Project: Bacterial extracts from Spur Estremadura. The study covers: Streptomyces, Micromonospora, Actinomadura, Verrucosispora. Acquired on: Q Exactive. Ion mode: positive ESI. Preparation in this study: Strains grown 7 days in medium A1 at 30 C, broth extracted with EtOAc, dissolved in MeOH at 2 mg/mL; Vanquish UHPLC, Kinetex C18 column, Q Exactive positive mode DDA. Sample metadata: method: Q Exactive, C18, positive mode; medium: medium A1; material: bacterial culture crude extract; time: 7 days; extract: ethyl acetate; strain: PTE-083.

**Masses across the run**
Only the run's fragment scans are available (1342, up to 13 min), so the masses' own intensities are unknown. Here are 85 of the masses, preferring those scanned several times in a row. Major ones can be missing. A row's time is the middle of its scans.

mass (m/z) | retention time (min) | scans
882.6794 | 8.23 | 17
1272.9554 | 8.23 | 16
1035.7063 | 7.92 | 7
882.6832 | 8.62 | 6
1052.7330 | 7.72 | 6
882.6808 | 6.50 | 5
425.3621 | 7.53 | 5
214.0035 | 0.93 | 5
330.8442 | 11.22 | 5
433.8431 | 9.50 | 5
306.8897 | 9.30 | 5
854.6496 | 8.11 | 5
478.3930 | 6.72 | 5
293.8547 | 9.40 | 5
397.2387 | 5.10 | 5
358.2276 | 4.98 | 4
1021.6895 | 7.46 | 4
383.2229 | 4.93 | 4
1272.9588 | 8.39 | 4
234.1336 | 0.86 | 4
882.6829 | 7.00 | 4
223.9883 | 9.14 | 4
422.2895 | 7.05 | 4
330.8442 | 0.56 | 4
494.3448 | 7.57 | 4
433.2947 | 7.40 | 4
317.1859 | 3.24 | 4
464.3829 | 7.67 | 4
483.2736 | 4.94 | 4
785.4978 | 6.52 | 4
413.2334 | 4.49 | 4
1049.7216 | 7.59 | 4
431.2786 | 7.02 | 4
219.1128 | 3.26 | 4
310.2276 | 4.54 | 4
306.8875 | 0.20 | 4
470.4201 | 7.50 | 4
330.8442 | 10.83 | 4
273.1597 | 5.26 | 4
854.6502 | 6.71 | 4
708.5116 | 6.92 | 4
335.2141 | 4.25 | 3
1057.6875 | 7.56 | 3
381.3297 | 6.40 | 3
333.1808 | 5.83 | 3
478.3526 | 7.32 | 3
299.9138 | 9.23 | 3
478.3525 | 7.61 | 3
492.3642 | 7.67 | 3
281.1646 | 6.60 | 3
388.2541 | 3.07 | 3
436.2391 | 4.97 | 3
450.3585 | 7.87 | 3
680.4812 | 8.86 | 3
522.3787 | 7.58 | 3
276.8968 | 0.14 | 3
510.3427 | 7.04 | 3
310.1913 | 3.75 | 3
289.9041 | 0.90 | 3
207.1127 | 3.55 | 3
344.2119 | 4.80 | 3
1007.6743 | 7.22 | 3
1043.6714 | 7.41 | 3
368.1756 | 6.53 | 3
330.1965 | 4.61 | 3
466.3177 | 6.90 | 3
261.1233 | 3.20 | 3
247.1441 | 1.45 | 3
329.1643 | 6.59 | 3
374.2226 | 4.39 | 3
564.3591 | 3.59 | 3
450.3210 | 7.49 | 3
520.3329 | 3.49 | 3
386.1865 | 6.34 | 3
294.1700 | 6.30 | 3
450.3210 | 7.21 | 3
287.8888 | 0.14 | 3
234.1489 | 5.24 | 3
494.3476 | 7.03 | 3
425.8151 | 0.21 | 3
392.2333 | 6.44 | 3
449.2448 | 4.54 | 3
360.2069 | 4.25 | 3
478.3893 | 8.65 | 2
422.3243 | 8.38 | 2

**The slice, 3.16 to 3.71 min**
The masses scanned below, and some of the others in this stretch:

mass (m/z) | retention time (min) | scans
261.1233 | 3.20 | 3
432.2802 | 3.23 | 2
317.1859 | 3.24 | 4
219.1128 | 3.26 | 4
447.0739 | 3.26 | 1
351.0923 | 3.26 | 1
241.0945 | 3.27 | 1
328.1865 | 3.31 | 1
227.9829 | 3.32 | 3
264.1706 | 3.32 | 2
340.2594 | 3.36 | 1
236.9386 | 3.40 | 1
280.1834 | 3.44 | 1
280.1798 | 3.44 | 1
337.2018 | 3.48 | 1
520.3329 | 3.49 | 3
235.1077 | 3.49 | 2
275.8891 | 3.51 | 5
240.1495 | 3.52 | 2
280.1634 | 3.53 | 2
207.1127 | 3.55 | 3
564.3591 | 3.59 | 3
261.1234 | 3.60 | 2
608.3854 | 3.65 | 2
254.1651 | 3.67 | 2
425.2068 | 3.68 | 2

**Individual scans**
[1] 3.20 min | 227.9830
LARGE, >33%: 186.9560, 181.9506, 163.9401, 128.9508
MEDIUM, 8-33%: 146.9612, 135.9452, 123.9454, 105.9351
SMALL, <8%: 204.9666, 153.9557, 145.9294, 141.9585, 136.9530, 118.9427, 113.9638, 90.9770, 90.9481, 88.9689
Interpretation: Likely inorganic or metal-containing ion.

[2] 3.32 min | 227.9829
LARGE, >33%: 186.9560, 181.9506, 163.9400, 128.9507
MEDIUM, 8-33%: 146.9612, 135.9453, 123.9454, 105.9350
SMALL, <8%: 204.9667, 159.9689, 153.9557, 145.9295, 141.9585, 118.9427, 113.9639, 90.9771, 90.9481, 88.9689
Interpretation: Likely inorganic or metal-containing ion.

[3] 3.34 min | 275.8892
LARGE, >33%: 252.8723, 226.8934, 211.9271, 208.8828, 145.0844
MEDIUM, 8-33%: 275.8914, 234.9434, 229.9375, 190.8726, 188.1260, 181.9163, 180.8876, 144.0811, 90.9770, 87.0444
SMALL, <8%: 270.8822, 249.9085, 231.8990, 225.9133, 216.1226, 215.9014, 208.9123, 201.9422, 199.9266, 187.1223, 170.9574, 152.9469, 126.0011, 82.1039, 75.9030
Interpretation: Likely inorganic or metal-containing ion.

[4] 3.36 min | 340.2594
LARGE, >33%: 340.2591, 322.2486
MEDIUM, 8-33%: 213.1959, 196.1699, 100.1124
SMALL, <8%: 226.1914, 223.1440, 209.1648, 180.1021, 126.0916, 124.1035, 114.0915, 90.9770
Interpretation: C18H34N3O3+; most likely C18H33N3O3 as [M+H]+. No structure assigned.
Peak formulas, by exact mass:
100.1124 C6H14N+
114.0915 C6H12NO+
126.0916 C7H12NO+
180.1021 C10H14NO2+
196.1699 C12H22NO+
209.1648 C12H21N2O+
213.1959 C12H25N2O+
223.1440 C12H19N2O2+
226.1914 C12H24N3O+
322.2486 C18H32N3O2+ (loss of H2O)
340.2591 C18H34N3O3+ (precursor)
Ranked candidates for C18H33N3O3 [M+H]+:
18% O=C1CCCCCNC(=O)CCCCC(=O)NCCCCCCN1 (in silico)
16% O=C1CCCCCNC(=O)CCCCCNC(=O)CCCCCN1
66% something else

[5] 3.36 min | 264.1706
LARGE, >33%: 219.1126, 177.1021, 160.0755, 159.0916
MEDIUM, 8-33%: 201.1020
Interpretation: Ion formula probably C14H22N3O2+.
Peak formulas, by exact mass:
159.0916 C10H11N2+
160.0755 C10H10NO+
177.1021 C10H13N2O+ (loss of C4H9NO)
201.1020 C12H13N2O+
219.1126 C12H15N2O2+ (loss of C2H7N)

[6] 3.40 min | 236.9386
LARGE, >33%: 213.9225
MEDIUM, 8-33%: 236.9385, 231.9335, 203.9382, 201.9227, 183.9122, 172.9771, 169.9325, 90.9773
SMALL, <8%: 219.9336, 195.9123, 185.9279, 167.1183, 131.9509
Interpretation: Likely inorganic or metal-containing ion.

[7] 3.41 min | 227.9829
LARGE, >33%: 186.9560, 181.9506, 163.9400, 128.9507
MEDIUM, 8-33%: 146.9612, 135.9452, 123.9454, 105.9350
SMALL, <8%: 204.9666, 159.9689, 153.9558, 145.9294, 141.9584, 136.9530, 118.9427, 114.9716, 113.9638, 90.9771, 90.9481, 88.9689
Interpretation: Likely inorganic or metal-containing ion.

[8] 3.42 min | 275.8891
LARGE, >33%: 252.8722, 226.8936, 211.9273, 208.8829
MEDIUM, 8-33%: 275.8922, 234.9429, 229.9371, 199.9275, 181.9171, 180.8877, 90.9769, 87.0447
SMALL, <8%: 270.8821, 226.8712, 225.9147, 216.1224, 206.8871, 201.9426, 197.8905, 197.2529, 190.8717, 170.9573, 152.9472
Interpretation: Likely inorganic or metal-containing ion.

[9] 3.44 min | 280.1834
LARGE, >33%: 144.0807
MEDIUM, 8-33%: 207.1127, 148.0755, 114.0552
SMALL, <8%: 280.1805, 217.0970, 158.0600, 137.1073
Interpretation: Small ions: 137.1073 C8H13N2+.

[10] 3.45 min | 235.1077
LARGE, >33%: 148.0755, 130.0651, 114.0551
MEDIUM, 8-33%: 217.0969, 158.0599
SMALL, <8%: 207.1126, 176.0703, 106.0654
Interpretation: Tentatively N-[3-(2-formamidophenyl)-3-oxopropyl]acetamide, CC(=O)NCCC(=O)c1ccccc1NC=O (C12H14N2O3, [M+H]+).
Peak formulas, by exact mass:
114.0551 C5H8NO2+
130.0651 C9H8N+
148.0755 C9H10NO+ (loss of C3H5NO2)
158.0599 C10H8NO+ (loss of C2H7NO2)
176.0703 C10H10NO2+ (loss of C2H5NO)
207.1126 C11H15N2O2+ (loss of CO)
217.0969 C12H13N2O2+ (loss of H2O)
Ranked candidates for C12H14N2O3 [M+H]+:
64% N-[3-(2-formamidophenyl)-3-oxopropyl]acetamide, CC(=O)NCCC(=O)c1ccccc1NC=O
36% something else

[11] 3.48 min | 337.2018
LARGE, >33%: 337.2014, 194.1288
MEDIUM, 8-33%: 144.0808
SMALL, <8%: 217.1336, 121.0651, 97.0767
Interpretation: Candidate ion formulas, none certain: C20H25N4O+, score 0.82. The first would be C20H24N4O as [M+H]+. If C20H25N4O+: peaks explained: 217.1336 C13H17N2O+, 194.1288 C10H16N3O+, 144.0808 C10H10N+, 121.0651 C8H9O+.

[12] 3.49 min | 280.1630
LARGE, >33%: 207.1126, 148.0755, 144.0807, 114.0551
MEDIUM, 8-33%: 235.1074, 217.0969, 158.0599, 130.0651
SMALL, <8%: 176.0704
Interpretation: Small ions: 114.0551 C5H8NO2+.

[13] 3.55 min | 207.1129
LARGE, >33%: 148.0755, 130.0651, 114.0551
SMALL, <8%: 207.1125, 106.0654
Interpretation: The ion is C11H15N2O2+.
Peak formulas, by exact mass:
106.0654 C7H8N+
114.0551 C5H8NO2+ (loss of C6H7N)
130.0651 C9H8N+ (loss of C2H7NO2)
148.0755 C9H10NO+ (loss of C2H5NO)
207.1125 C11H15N2O2+ (precursor)

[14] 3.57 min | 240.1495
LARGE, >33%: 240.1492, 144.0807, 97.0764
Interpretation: C15H18N3+; most likely C15H17N3 as [M+H]+. No structure assigned.
Peak formulas, by exact mass:
97.0764 C5H9N2+
144.0807 C10H10N+ (loss of C5H8N2)
240.1492 C15H18N3+ (precursor)

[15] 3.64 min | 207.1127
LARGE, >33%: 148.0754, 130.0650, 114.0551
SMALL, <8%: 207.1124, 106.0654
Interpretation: The ion is C11H15N2O2+.
Peak formulas, by exact mass:
106.0654 C7H8N+
114.0551 C5H8NO2+ (loss of C6H7N)
130.0650 C9H8N+ (loss of C2H7NO2)
148.0754 C9H10NO+ (loss of C2H5NO)
207.1124 C11H15N2O2+ (precursor)

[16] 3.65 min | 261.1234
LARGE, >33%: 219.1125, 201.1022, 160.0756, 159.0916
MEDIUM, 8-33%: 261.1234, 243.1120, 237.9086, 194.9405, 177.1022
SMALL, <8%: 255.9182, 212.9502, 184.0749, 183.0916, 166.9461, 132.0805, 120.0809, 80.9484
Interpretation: The ion is C14H17N2O3+.
Peak formulas, by exact mass:
120.0809 C8H10N+
159.0916 C10H11N2+
160.0756 C10H10NO+
177.1022 C10H13N2O+ (loss of C4H4O2)
183.0916 C12H11N2+ (loss of C2H6O3)
184.0749 C12H10NO+ (loss of C2H7NO2)
201.1022 C12H13N2O+ (loss of C2H4O2)
219.1125 C12H15N2O2+ (loss of C2H2O)
243.1120 C14H15N2O2+ (loss of H2O)
261.1234 C14H17N2O3+ (precursor)

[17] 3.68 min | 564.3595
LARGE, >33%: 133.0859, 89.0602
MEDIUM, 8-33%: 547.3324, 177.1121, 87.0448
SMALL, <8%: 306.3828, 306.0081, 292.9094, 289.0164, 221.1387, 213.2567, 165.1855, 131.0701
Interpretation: C24H50O13, [M+NH4]+: dodecaethylene glycol or an isomer (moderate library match). O(CCOCCOCCOCCO)CCOCCOCCOCCOCCOCCOCCOCCO.
Peak formulas, by exact mass:
87.0448 C4H7O2+
89.0602 C4H9O2+
131.0701 C6H11O3+
133.0859 C6H13O3+
177.1121 C8H17O4+
221.1387 C10H21O5+
547.3324 C24H51O13+ (loss of NH3)

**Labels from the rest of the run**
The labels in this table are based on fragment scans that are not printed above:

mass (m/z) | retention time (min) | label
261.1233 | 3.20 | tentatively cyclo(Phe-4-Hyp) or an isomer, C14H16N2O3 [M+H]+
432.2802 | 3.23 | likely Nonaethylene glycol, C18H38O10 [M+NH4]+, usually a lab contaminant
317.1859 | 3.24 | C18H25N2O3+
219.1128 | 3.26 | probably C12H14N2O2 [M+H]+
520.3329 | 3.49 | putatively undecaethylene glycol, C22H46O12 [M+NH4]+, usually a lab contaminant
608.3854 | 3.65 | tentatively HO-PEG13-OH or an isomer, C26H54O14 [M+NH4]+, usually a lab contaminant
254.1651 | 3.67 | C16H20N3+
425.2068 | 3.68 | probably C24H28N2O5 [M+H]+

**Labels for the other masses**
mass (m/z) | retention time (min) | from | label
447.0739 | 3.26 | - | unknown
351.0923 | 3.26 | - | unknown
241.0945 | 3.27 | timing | probably [M+Na]+ of the molecule that gives 219.1128 (C12H14N2O2)
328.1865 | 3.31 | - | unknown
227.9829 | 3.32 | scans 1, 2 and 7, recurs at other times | probably an inorganic or metal-containing ion (perhaps background, or a peak's tail)
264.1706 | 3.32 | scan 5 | tentatively C14H22N3O2+
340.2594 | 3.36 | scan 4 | probably C18H33N3O3 [M+H]+
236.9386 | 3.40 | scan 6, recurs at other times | probably an inorganic or metal-containing ion (perhaps background, or a peak's tail)
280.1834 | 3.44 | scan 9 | unknown
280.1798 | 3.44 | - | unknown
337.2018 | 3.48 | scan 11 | unknown
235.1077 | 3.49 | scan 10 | tentatively N-[3-(2-formamidophenyl)-3-oxopropyl]acetamide, C12H14N2O3 [M+H]+
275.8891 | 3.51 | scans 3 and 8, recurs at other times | probably an inorganic or metal-containing ion (perhaps background, or a peak's tail)
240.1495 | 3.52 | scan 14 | probably C15H17N3 [M+H]+
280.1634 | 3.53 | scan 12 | unknown
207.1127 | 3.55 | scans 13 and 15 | C11H15N2O2+
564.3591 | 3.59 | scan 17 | tentatively dodecaethylene glycol or an isomer, C24H50O13 [M+NH4]+, usually a lab contaminant
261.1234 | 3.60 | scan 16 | C14H17N2O3+

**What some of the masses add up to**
- At 3.26 min, 2 masses probably come from one molecule, C12H14N2O2: 219.1128 [M+H]+ and 241.0945 [M+Na]+.